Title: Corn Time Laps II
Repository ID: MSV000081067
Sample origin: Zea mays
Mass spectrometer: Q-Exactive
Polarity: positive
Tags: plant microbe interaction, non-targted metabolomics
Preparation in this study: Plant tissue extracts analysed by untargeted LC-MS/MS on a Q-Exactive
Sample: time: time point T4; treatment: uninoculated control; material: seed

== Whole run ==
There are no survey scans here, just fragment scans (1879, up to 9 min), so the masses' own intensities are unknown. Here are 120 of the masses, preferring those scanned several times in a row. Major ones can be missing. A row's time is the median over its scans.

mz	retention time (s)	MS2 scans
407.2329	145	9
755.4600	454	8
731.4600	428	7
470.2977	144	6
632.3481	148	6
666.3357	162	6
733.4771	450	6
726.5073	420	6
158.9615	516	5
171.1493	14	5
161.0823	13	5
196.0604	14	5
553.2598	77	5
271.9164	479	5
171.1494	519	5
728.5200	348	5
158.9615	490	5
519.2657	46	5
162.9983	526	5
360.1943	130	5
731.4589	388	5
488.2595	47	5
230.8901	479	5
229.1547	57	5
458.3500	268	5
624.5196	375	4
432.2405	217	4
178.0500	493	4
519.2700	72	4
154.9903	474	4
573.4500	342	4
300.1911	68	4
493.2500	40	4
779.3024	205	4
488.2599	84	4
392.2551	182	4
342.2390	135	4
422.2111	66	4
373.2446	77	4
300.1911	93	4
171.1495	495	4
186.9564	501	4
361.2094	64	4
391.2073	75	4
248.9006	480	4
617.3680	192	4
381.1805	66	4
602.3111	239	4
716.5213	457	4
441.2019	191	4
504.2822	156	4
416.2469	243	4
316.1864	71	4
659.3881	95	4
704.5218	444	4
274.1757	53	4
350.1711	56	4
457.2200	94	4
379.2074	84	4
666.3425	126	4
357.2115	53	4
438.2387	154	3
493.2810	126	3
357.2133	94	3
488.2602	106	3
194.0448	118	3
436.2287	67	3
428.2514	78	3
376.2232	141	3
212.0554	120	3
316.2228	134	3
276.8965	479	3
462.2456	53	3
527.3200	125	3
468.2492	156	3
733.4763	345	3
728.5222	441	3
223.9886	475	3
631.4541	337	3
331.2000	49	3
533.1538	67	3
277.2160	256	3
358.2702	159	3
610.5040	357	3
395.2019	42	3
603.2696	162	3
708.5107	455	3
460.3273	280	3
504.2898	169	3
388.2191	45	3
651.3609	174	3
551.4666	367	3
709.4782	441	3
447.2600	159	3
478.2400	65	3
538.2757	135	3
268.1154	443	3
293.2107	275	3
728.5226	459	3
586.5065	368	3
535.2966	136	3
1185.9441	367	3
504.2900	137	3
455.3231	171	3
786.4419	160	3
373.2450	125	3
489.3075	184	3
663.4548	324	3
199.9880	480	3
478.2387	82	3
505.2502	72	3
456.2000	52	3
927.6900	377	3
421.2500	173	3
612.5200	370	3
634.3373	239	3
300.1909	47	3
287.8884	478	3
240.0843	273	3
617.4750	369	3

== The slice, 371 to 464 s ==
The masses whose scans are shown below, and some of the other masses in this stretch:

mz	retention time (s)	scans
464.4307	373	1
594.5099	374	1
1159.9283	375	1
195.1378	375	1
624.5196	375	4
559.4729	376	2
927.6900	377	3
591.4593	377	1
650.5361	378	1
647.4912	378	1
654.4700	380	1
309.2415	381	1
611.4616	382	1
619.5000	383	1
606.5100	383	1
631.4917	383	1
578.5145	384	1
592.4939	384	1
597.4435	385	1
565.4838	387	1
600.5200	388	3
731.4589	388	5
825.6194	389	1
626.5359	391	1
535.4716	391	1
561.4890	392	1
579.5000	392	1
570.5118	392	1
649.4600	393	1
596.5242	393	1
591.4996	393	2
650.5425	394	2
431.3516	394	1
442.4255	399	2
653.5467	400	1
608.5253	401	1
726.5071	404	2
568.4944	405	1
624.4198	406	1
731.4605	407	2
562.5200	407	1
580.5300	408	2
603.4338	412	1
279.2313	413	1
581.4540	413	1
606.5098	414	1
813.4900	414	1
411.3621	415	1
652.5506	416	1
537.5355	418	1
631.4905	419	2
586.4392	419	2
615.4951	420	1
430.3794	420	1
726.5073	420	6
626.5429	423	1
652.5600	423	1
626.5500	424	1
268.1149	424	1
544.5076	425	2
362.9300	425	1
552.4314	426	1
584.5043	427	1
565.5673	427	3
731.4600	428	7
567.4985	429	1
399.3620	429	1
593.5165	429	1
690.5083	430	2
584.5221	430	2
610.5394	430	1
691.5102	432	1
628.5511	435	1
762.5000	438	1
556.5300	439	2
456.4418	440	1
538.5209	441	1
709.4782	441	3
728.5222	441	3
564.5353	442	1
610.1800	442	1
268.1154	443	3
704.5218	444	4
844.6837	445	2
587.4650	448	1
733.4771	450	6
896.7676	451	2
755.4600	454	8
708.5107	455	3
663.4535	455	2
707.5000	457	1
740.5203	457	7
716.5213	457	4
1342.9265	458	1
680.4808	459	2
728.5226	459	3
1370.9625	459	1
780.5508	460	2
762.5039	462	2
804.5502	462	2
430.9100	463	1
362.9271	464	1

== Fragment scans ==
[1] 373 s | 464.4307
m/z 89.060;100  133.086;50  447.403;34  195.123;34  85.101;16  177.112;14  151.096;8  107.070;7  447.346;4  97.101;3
[M+NH4]+ of C26H54O5; a weak lead is 2-[2-[2-(2-octadecoxyethoxy)ethoxy]ethoxy]ethanol, CCCCCCCCCCCCCCCCCCOCCOCCOCCOCCO or something close to it. Confidence 0.69.
Fragment ions: 447.403: C26H55O5+ | 195.123: C8H19O5+ | 151.096: C6H15O4+ | 107.070: C4H11O3+ | 85.101: C6H13+

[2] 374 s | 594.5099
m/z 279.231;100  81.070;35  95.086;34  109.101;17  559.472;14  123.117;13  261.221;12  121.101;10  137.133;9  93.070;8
Ion formula probably C36H68NO5+. Confidence 0.51.
Fragment ions: 559.472: C36H63O4+ | 279.231: C18H31O2+ | 261.221: C18H29O+ | 137.133: C10H17+ | 123.117: C9H15+ | 121.101: C9H13+ | 109.101: C8H13+ | 95.086: C7H11+ | 93.070: C7H9+ | 81.070: C6H9+

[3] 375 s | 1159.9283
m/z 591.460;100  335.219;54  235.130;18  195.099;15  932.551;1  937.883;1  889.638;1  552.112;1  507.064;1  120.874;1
Ion formula probably C68H128NaO12+. Some main peaks are unassigned, so the spectrum may be mixed.

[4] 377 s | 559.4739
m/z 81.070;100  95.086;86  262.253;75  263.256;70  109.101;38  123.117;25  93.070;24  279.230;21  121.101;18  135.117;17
Ion formula probably C36H63O4+. This scan alone may not settle the call. Confidence 0.80.
Fragment ions: 135.117: C10H15+ | 123.117: C9H15+ | 121.101: C9H13+ | 109.101: C8H13+ | 95.086: C7H11+ | 93.070: C7H9+ | 81.070: C6H9+

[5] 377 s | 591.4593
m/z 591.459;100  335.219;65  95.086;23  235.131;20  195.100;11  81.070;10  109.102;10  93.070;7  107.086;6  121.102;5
C34H64NaO6+; most likely C34H64O6 as [M+Na]+. No structure assigned. Another ion of the same compound would help confirm this. Confidence 0.85.
Fragment ions: 591.459: C34H64NaO6+ (precursor) | 335.219: C18H32NaO4+ | 235.131: C12H20NaO3+ | 195.100: C9H16NaO3+ | 121.102: C9H13+ | 109.102: C8H13+ | 107.086: C8H11+ | 95.086: C7H11+ | 93.070: C7H9+ | 81.070: C6H9+

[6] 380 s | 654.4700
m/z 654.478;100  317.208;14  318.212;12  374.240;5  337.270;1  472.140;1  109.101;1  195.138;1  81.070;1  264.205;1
By mass alone: 109.101 C8H13+, 81.070 C6H9+. No confident formula. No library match.

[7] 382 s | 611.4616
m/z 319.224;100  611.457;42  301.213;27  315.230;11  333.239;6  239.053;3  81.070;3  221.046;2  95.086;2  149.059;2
C37H64NaO5+; most likely C37H64O5 as [M+Na]+. No structure assigned. Confidence 0.83.
Fragment ions: 333.239: C19H34NaO3+ | 319.224: C18H32NaO3+ | 315.230: C19H32NaO2+ | 301.213: C18H30NaO2+

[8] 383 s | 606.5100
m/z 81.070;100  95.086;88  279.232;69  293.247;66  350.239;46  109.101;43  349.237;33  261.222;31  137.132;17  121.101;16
Appears at about the same time as scan 7, and together they fit one molecule, C37H64O5, as [M+Na]+ there and [M+NH4]+ here. So this ion is probably C37H68NO5+.
Fragment ions: 349.237: C21H33O4+ | 293.247: C19H33O2+ | 279.232: C18H31O2+ | 261.222: C18H29O+ | 137.132: C10H17+ | 121.101: C9H13+ | 109.101: C8H13+ | 95.086: C7H11+ | 81.070: C6H9+

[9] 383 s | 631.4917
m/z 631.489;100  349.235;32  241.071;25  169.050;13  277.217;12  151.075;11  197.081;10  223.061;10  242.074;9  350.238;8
Ion formula probably C39H67O6+. Confidence 0.51.
Fragment ions: 631.489: C39H67O6+ (precursor) | 277.217: C18H29O2+ | 241.071: C11H13O6+ | 223.061: C11H11O5+ | 197.081: C10H13O4+ | 169.050: C8H9O4+ | 151.075: C9H11O2+

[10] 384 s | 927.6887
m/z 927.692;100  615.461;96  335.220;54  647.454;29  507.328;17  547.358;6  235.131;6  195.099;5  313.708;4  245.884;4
Ion formula probably C54H96NaO10+.
Fragment ions: 927.692: C54H96NaO10+ (precursor) | 647.454: C38H63O8+ | 547.358: C30H52NaO7+ | 335.220: C18H32NaO4+ | 195.099: C9H16NaO3+

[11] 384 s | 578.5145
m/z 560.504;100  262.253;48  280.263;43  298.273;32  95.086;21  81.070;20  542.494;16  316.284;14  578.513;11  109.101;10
C36H68NO4+; most likely C36H67NO4 as [M+H]+. No structure assigned. Confidence 0.98.
Fragment ions: 578.513: C36H68NO4+ (precursor) | 560.504: C36H66NO3+ | 542.494: C36H64NO2+ | 316.284: C18H38NO3+ | 298.273: C18H36NO2+ | 280.263: C18H34NO+ | 262.253: C18H32N+ | 109.101: C8H13+ | 95.086: C7H11+ | 81.070: C6H9+

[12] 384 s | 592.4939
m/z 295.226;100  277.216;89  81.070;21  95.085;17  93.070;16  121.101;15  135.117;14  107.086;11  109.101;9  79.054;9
C36H66NO5+; most likely C36H62O5 as [M+NH4]+. No structure assigned. Confidence 0.85.
Fragment ions: 295.226: C18H31O3+ | 277.216: C18H29O2+ | 135.117: C10H15+ | 121.101: C9H13+ | 109.101: C8H13+ | 107.086: C8H11+ | 95.085: C7H11+ | 93.070: C7H9+ | 81.070: C6H9+ | 79.054: C6H7+

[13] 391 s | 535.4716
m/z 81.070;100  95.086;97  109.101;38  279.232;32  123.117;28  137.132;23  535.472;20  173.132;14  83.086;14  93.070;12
The ion is C34H63O4+. Confidence 0.92.
Fragment ions: 535.472: C34H63O4+ (precursor) | 279.232: C18H31O2+ | 173.132: C13H17+ | 137.132: C10H17+ | 123.117: C9H15+ | 109.101: C8H13+ | 95.086: C7H11+ | 93.070: C7H9+ | 83.086: C6H11+ | 81.070: C6H9+

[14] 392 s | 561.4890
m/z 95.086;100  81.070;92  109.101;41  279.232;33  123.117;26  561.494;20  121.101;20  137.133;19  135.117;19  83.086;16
The ion is C36H65O4+. Confidence 1.00.
Fragment ions: 561.494: C36H65O4+ (precursor) | 279.232: C18H31O2+ | 137.133: C10H17+ | 135.117: C10H15+ | 123.117: C9H15+ | 121.101: C9H13+ | 109.101: C8H13+ | 95.086: C7H11+ | 83.086: C6H11+ | 81.070: C6H9+

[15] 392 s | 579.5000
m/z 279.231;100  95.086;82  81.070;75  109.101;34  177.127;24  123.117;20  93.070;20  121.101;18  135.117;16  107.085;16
C36H67O5+; most likely C36H66O5 as [M+H]+. No structure assigned. Confidence 0.92.
Fragment ions: 279.231: C18H31O2+ | 177.127: C12H17O+ | 135.117: C10H15+ | 123.117: C9H15+ | 121.101: C9H13+ | 109.101: C8H13+ | 107.085: C8H11+ | 95.086: C7H11+ | 93.070: C7H9+ | 81.070: C6H9+
Possible structures for C36H66O5 [M+H]+ (probability): CCCCCCC(O)CC=CCCCCCCCC(=O)OC(CC=CCCCCCCCC(=O)O)CCCCCC: 14% | CCCCCCC(CCCCCCCCCCC(=O)O)OC(=O)CCCCCCCC=CCC1OC1CCCCC (in silico): 7% | CCCCCC=CCC(CCCCCCCCC(=O)O)OC(CC=CCCCCC)CCCCCCCCC(=O)O: 5% | CCCCCC=CCCC(CCCCCCCC(=O)O)OC(CCC=CCCCCC)CCCCCCCC(=O)O: 3% | something else: 71%

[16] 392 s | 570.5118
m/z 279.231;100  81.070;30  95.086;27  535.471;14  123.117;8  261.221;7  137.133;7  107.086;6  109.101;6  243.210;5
C34H68NO5+; most likely C34H64O5 as [M+NH4]+. No structure assigned. Confidence 0.93.
Fragment ions: 535.471: C34H63O4+ | 279.231: C18H31O2+ | 261.221: C18H29O+ | 243.210: C18H27+ | 137.133: C10H17+ | 123.117: C9H15+ | 109.101: C8H13+ | 107.086: C8H11+ | 95.086: C7H11+ | 81.070: C6H9+

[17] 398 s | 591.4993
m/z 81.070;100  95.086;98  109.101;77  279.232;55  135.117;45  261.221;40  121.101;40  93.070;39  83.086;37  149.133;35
Ion formula probably C37H67O5+. Confidence 0.80.
Fragment ions: 279.232: C18H31O2+ | 261.221: C18H29O+ | 149.133: C11H17+ | 135.117: C10H15+ | 121.101: C9H13+ | 109.101: C8H13+ | 95.086: C7H11+ | 93.070: C7H9+ | 83.086: C6H11+ | 81.070: C6H9+

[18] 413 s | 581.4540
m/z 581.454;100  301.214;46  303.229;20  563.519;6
Ion formula probably C36H62NaO4+. Confidence 0.62.
Fragment ions: 581.454: C36H62NaO4+ (precursor) | 303.229: C18H32NaO2+ | 301.214: C18H30NaO2+

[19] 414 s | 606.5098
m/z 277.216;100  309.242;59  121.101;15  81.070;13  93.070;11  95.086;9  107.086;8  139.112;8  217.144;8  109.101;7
C37H68NO5+; most likely C37H64O5 as [M+NH4]+. No structure assigned. Confidence 0.80.
Fragment ions: 309.242: C19H33O3+ | 277.216: C18H29O2+ | 217.144: C11H21O4+ | 139.112: C9H15O+ | 121.101: C9H13+ | 109.101: C8H13+ | 107.086: C8H11+ | 95.086: C7H11+ | 93.070: C7H9+ | 81.070: C6H9+

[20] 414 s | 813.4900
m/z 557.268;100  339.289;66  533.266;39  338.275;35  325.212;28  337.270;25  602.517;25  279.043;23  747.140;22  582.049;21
No confident formula. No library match.

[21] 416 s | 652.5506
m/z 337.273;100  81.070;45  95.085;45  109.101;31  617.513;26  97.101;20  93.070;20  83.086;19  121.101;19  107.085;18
Ion formula probably C39H74NO6+.
Fragment ions: 617.513: C39H69O5+ | 337.273: C21H37O3+ | 121.101: C9H13+ | 109.101: C8H13+ | 107.085: C8H11+ | 97.101: C7H13+ | 95.085: C7H11+ | 93.070: C7H9+ | 83.086: C6H11+ | 81.070: C6H9+

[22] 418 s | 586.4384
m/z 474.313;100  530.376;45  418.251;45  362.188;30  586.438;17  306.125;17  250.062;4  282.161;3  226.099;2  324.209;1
C36H61NO3P+; most likely C36H60NO3P as [M+H]+. No structure assigned. Confidence 0.82. Class: Benzene and substituted derivatives.
Fragment ions: 586.438: C36H61NO3P+ (precursor) | 530.376: C32H53NO3P+ | 474.313: C28H45NO3P+ | 418.251: C24H37NO3P+ | 362.188: C20H29NO3P+ | 306.125: C16H21NO3P+
Possible structures for C36H60NO3P [M+H]+ (probability): CCCCN(CCCC)P(=O)(Oc1ccc(C(C)(C)C)cc1C(C)(C)C)Oc1ccc(C(C)(C)C)cc1C(C)(C)C (in silico): 11% | CC(C)(C)c1cc(C(C)(C)C)c(OP(N)(=O)Oc2c(C(C)(C)C)cc(C(C)(C)C)cc2C(C)(C)C)c(C(C)(C)C)c1 (in silico): 3% | something else: 86%

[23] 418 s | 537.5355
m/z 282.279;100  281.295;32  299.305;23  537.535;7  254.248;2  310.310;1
Likely N-[2-(hexadecanoylamino)ethyl]hexadecanamide, CCCCCCCCCCCCCCCC(=O)NCCNC(=O)CCCCCCCCCCCCCCC or a close isomer (C34H68N2O2, [M+H]+). Confidence 0.73.
Fragment ions: 537.535: C34H69N2O2+ (precursor) | 299.305: C18H39N2O+ | 282.279: C18H36NO+ | 281.295: C18H37N2+

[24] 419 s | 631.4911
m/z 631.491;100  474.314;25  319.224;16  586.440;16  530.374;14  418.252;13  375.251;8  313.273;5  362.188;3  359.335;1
Ion formula probably C37H68NaO6+.

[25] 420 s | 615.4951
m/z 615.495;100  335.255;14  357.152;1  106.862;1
Ion formula probably C37H68NaO5+. Confidence 0.89.
Fragment ions: 615.495: C37H68NaO5+ (precursor) | 335.255: C19H36NaO3+

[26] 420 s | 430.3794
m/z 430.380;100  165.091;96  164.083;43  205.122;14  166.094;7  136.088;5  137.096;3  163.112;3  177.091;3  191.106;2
No confident formula. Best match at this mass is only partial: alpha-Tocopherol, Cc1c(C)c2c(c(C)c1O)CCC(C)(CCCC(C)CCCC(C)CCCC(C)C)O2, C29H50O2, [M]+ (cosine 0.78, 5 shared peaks).

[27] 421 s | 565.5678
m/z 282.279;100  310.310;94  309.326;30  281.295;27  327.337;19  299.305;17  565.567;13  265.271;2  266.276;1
Likely N-[2-(hexadecanoylamino)ethyl]octadecanamide, CCCCCCCCCCCCCCCCCC(=O)NCCNC(=O)CCCCCCCCCCCCCCC or a close isomer (C36H72N2O2, [M+H]+). Confidence 0.73. Class: Fatty Acyls.
Fragment ions: 565.567: C36H73N2O2+ (precursor) | 327.337: C20H43N2O+ | 310.310: C20H40NO+ | 309.326: C20H41N2+ | 299.305: C18H39N2O+ | 282.279: C18H36NO+ | 281.295: C18H37N2+

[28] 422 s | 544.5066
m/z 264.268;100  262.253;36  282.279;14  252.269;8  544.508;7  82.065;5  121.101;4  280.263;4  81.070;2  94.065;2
[M+H-H2O]+ of Cer 36:3;O2, C36H67NO3 (rule-based lipid annotation).
Fragment ions: 544.508: C36H66NO2+ (precursor) | 282.279: C18H36NO+ | 264.268: C18H34N+ | 262.253: C18H32N+ | 252.269: C17H34N+ | 82.065: C5H8N+

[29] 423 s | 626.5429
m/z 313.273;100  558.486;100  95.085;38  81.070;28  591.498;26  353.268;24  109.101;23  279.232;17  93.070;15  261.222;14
By mass alone: 109.101 C8H13+, 95.085 C7H11+, 93.070 C7H9+, 81.070 C6H9+. No confident formula. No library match.

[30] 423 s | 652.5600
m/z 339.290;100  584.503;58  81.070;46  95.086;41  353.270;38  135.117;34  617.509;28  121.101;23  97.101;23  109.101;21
By mass alone: 135.117 C10H15+, 121.101 C9H13+, 109.101 C8H13+, 97.101 C7H13+, 95.086 C7H11+, 81.070 C6H9+. No confident formula. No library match.

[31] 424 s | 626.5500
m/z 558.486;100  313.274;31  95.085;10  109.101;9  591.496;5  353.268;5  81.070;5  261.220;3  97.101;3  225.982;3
Neutral losses: C5H8 to 558.486. By mass alone: 109.101 C8H13+, 95.085 C7H11+. No confident formula. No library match.

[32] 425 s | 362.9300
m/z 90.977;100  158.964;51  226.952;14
Likely salt cluster ion. Confidence 0.97.

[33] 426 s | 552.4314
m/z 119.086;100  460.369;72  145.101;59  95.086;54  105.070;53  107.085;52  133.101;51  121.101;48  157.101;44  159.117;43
By mass alone: 159.117 C12H15+, 157.101 C12H13+, 145.101 C11H13+, 133.101 C10H13+, 121.101 C9H13+, 119.086 C9H11+, 107.085 C8H11+, 105.070 C8H9+, 95.086 C7H11+. No confident formula. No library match.

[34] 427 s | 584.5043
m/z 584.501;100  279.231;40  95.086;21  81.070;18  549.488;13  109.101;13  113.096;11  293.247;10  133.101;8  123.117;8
Formula candidates: C38H66NO3+, score 0.73. If C38H66NO3+: fragments: 293.247 C19H33O2+, 279.231 C18H31O2+, 133.101 C10H13+, 123.117 C9H15+, 113.096 C7H13O+, 109.101 C8H13+, 95.086 C7H11+, 81.070 C6H9+. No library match.

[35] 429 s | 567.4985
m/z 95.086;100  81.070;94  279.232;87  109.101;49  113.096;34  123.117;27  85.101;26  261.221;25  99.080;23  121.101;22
Ion formula probably C35H67O5+.
Fragment ions: 279.232: C18H31O2+ | 261.221: C18H29O+ | 123.117: C9H15+ | 121.101: C9H13+ | 113.096: C7H13O+ | 109.101: C8H13+ | 99.080: C6H11O+ | 95.086: C7H11+ | 85.101: C6H13+ | 81.070: C6H9+

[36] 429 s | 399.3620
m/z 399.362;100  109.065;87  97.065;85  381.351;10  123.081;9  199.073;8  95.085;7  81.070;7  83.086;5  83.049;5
Tentatively campest-4-en-3-one, CC(C)C(C)CCC(C)C1CCC2C3CCC4=CC(=O)CCC4(C)C3CCC12C (C28H46O, [M+H]+). Confidence 0.70.
Fragment ions: 399.362: C28H47O+ (precursor) | 381.351: C28H45+ | 123.081: C8H11O+ | 109.065: C7H9O+ | 97.065: C6H9O+ | 95.085: C7H11+ | 83.086: C6H11+ | 83.049: C5H7O+ | 81.070: C6H9+
Possible structures for C28H46O [M+H]+ (probability): campest-4-en-3-one, CC(C)C(C)CCC(C)C1CCC2C3CCC4=CC(=O)CCC4(C)C3CCC12C: 70% | CCC(C)CCCC(C)C1CCC2C3CCC4=CC(=O)CCC4(C)C3CCC12C: 3% | something else: 27%

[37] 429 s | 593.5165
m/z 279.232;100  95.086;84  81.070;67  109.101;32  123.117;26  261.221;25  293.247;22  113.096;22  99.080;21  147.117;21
C37H69O5+; most likely C37H68O5 as [M+H]+. No structure assigned. Confidence 0.85.
Fragment ions: 293.247: C19H33O2+ | 279.232: C18H31O2+ | 261.221: C18H29O+ | 147.117: C11H15+ | 123.117: C9H15+ | 113.096: C7H13O+ | 109.101: C8H13+ | 99.080: C6H11O+ | 95.086: C7H11+ | 81.070: C6H9+

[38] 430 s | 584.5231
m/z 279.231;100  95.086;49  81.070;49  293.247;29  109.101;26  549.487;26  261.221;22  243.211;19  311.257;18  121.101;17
Neutral losses: H2O + NH3 to 549.487. Formula candidates: C35H70NO5+, score 0.80. The first would be C35H66O5 as [M+NH4]+. If C35H70NO5+: assigned ions: 549.487 C35H65O4+, 311.257 C19H35O3+, 293.247 C19H33O2+, 279.231 C18H31O2+, 261.221 C18H29O+, 243.211 C18H27+, 121.101 C9H13+, 109.101 C8H13+, 95.086 C7H11+, 81.070 C6H9+. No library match.

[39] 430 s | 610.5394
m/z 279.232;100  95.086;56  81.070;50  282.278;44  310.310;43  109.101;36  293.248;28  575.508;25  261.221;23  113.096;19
Comes out with scan 37, and together they fit one molecule, C37H68O5, as [M+H]+ there and [M+NH4]+ here. That would make the ion C37H72NO5+.
Fragment ions: 310.310: C20H40NO+ | 293.248: C19H33O2+ | 282.278: C18H36NO+ | 279.232: C18H31O2+ | 261.221: C18H29O+ | 113.096: C7H13O+ | 109.101: C8H13+ | 95.086: C7H11+ | 81.070: C6H9+

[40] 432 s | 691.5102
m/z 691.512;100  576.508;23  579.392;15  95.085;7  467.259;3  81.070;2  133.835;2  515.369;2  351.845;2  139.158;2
Ion formula probably C37H73NO8P+. What was isolated is the M+1 isotope of that ion. Confidence 0.55.

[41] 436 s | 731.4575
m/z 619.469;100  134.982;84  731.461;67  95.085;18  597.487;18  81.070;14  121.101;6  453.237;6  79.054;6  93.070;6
C40H69NaO8P+; most likely C40H69O8P as [M+Na]+. No structure assigned. Confidence 0.92. Class: Glycerophospholipids.
Fragment ions: 731.461: C40H69NaO8P+ (precursor) | 134.982: CH5NaO4P+ | 121.101: C9H13+ | 95.085: C7H11+ | 93.070: C7H9+ | 81.070: C6H9+ | 79.054: C6H7+

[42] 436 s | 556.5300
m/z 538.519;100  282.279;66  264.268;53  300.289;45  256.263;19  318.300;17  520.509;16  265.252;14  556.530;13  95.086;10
Probably Cer 34:0;O3, C34H69NO4, as [M+H]+. Confidence 0.73.
Fragment ions: 556.530: C34H70NO4+ (precursor) | 538.519: C34H68NO3+ | 520.509: C34H66NO2+ | 318.300: C18H40NO3+ | 300.289: C18H38NO2+ | 282.279: C18H36NO+ | 265.252: C18H33O+ | 264.268: C18H34N+ | 256.263: C16H34NO+ | 95.086: C7H11+

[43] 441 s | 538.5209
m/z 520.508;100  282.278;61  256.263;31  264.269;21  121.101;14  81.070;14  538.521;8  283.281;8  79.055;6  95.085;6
Appears at about the same time as scan 42, and the two masses fit one molecule, C34H69NO4, as [M+H]+ there and [M+H-H2O]+ here. The ion is then C34H68NO3+.
Fragment ions: 538.521: C34H68NO3+ (precursor) | 520.508: C34H66NO2+ | 282.278: C18H36NO+ | 264.269: C18H34N+ | 256.263: C16H34NO+ | 121.101: C9H13+ | 95.085: C7H11+ | 81.070: C6H9+ | 79.055: C6H7+

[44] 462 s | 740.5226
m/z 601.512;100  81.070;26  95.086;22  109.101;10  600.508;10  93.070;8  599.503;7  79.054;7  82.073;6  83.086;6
The ion is C41H75NO8P+. Confidence 0.92. Class: Glycerophospholipids.
Fragment ions: 600.508: C39H68O4+• | 599.503: C39H67O4+ | 109.101: C8H13+ | 95.086: C7H11+ | 93.070: C7H9+ | 83.086: C6H11+ | 81.070: C6H9+ | 79.054: C6H7+

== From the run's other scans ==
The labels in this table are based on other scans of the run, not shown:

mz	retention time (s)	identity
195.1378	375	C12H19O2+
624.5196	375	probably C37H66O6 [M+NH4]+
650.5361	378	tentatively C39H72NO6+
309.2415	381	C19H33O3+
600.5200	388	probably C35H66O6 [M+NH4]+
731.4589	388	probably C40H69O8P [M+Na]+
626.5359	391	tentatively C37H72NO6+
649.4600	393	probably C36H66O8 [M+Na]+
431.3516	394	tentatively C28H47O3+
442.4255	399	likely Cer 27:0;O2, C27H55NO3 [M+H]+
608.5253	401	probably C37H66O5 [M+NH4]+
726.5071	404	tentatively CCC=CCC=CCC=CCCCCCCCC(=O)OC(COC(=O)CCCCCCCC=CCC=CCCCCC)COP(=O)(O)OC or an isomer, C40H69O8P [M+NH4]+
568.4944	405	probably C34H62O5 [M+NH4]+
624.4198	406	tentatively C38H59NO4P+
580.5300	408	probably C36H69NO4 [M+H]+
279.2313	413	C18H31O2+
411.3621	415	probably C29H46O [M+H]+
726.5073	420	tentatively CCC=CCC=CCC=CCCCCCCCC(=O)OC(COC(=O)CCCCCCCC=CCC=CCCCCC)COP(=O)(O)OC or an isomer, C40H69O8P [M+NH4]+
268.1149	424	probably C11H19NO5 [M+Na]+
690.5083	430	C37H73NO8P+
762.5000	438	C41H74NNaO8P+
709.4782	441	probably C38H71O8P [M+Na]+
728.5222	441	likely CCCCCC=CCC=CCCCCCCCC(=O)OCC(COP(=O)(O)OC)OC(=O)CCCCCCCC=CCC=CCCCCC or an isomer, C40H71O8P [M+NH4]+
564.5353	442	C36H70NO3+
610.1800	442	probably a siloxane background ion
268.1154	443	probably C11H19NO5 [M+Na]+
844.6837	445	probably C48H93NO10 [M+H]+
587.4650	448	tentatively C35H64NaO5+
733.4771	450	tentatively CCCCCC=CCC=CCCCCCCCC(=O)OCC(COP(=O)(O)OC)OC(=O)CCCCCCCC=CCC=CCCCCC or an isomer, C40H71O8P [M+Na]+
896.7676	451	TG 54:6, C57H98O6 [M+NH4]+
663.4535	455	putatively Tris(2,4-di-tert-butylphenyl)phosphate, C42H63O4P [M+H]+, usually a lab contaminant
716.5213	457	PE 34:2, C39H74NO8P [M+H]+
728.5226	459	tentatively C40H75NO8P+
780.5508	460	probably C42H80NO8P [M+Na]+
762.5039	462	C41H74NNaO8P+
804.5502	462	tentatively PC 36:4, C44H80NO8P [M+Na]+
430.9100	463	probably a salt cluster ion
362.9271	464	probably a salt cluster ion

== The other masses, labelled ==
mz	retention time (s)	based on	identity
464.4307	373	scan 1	tentatively 2-[2-[2-(2-octadecoxyethoxy)ethoxy]ethoxy]ethanol or an isomer, C26H54O5 [M+NH4]+, usually a lab contaminant
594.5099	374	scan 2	tentatively C36H68NO5+
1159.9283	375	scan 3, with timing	probably [2M+Na]+ of the molecule that gives 591.4593 (C34H64O6)
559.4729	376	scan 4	tentatively C36H63O4+
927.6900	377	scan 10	tentatively C54H96NaO10+
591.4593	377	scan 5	probably C34H64O6 [M+Na]+
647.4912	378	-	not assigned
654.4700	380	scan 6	not assigned
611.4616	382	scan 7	probably C37H64O5 [M+Na]+
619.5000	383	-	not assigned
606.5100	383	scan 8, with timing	probably [M+NH4]+ of the molecule that gives 611.4616 (C37H64O5)
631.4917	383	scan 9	tentatively C39H67O6+
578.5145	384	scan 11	probably C36H67NO4 [M+H]+
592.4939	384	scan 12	probably C36H62O5 [M+NH4]+
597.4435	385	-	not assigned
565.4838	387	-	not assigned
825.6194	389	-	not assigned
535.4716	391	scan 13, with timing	probably [M+H-H2O]+ of the molecule that gives 570.5118 (C34H64O5)
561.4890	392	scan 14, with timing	probably [M+H-H2O]+ of the molecule that gives 579.5000 (C36H66O5)
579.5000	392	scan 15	probably C36H66O5 [M+H]+
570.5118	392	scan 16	probably C34H64O5 [M+NH4]+
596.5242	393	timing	probably [M+NH4]+ of the molecule that gives 579.5000 (C36H66O5)
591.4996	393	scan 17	tentatively C37H67O5+
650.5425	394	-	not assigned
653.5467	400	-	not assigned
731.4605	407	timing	probably [M+Na]+ of the molecule that gives 726.5071 (C40H69O8P)
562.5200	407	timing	probably [M+H-H2O]+ of the molecule that gives 580.5300 (C36H69NO4)
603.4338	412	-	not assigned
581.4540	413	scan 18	tentatively C36H62NaO4+
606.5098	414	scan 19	probably C37H64O5 [M+NH4]+
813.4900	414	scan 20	not assigned
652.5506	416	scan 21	tentatively C39H74NO6+
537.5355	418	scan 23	likely N-[2-(hexadecanoylamino)ethyl]hexadecanamide or an isomer, C34H68N2O2 [M+H]+, usually a lab contaminant
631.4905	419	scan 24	tentatively C37H68NaO6+
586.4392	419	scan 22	probably C36H60NO3P [M+H]+
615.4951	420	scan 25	tentatively C37H68NaO5+
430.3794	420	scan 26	not assigned
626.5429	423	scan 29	not assigned
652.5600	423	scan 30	not assigned
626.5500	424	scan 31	not assigned
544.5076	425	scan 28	Cer 36:3;O2, C36H67NO3 [M+H-H2O]+
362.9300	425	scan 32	probably a salt cluster ion
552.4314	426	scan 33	not assigned
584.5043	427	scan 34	not assigned
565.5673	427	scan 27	likely N-[2-(hexadecanoylamino)ethyl]octadecanamide or an isomer, C36H72N2O2 [M+H]+, usually a lab contaminant
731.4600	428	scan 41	probably C40H69O8P [M+Na]+
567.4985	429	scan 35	tentatively C35H67O5+
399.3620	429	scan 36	tentatively campest-4-en-3-one, C28H46O [M+H]+
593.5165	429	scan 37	probably C37H68O5 [M+H]+
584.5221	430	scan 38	not assigned
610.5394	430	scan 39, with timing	probably [M+NH4]+ of the molecule that gives 593.5165 (C37H68O5)
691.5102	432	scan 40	perhaps an isotope peak of C37H73NO8P+
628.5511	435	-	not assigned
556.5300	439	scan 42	likely Cer 34:0;O3, C34H69NO4 [M+H]+
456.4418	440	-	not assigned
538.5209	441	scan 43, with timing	probably [M+H-H2O]+ of the molecule that gives 556.5300 (likely Cer 34:0;O3)
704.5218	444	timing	probably [M+NH4]+ of the molecule that gives 709.4782 (C38H71O8P)
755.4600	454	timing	probably [M+2Na-H]+ of the molecule that gives 733.4771 (C40H71O8P)
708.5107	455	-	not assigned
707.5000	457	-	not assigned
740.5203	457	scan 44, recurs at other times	C41H75NO8P+ (perhaps background, or a peak's tail)
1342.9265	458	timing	probably [2M+NH4]+ of the molecule that gives 663.4535 (putatively Tris(2,4-di-tert-butylphenyl)phosphate), usually a lab contaminant
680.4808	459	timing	probably [M+NH4]+ of the molecule that gives 663.4535 (putatively Tris(2,4-di-tert-butylphenyl)phosphate), usually a lab contaminant
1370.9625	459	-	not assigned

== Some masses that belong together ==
- At 377 s, 2 masses probably come from one molecule, C34H64O6: 591.4593 [M+Na]+ and 1159.9283 [2M+Na]+.
- At 382 s, 2 masses probably come from one molecule, C37H64O5: 611.4616 [M+Na]+ and 606.5100 [M+NH4]+.
- At 392 s, 3 masses probably come from one molecule, C36H66O5: 579.5000 [M+H]+, 596.5242 [M+NH4]+ and 561.4890 [M+H-H2O]+.
- At 392 s, 2 masses probably come from one molecule, C34H64O5: 570.5118 [M+NH4]+ and 535.4716 [M+H-H2O]+.
- At 404 s, 2 masses probably come from one molecule, tentatively CCC=CCC=CCC=CCCCCCCCC(=O)OC(COC(=O)CCCCCCCC=CCC=CCCCCC)COP(=O)(O)OC or an isomer (C40H69O8P): 726.5071 [M+NH4]+ and 731.4605 [M+Na]+.
- At 408 s, 2 masses probably come from one molecule, C36H69NO4: 580.5300 [M+H]+ and 562.5200 [M+H-H2O]+.
- At 429 s, 2 masses probably come from one molecule, C37H68O5: 593.5165 [M+H]+ and 610.5394 [M+NH4]+.
- At 439 s, 2 masses probably come from one molecule, likely Cer 34:0;O3 (C34H69NO4): 556.5300 [M+H]+ and 538.5209 [M+H-H2O]+.
- At 441 s, 2 masses probably come from one molecule, C38H71O8P: 709.4782 [M+Na]+ and 704.5218 [M+NH4]+.
- At 450 s, 2 masses probably come from one molecule, tentatively CCCCCC=CCC=CCCCCCCCC(=O)OCC(COP(=O)(O)OC)OC(=O)CCCCCCCC=CCC=CCCCCC or an isomer (C40H71O8P): 733.4771 [M+Na]+ and 755.4600 [M+2Na-H]+.
- At 455 s, 3 masses probably come from one molecule, putatively Tris(2,4-di-tert-butylphenyl)phosphate (C42H63O4P), usually a lab contaminant: 663.4535 [M+H]+, 680.4808 [M+NH4]+ and 1342.9265 [2M+NH4]+.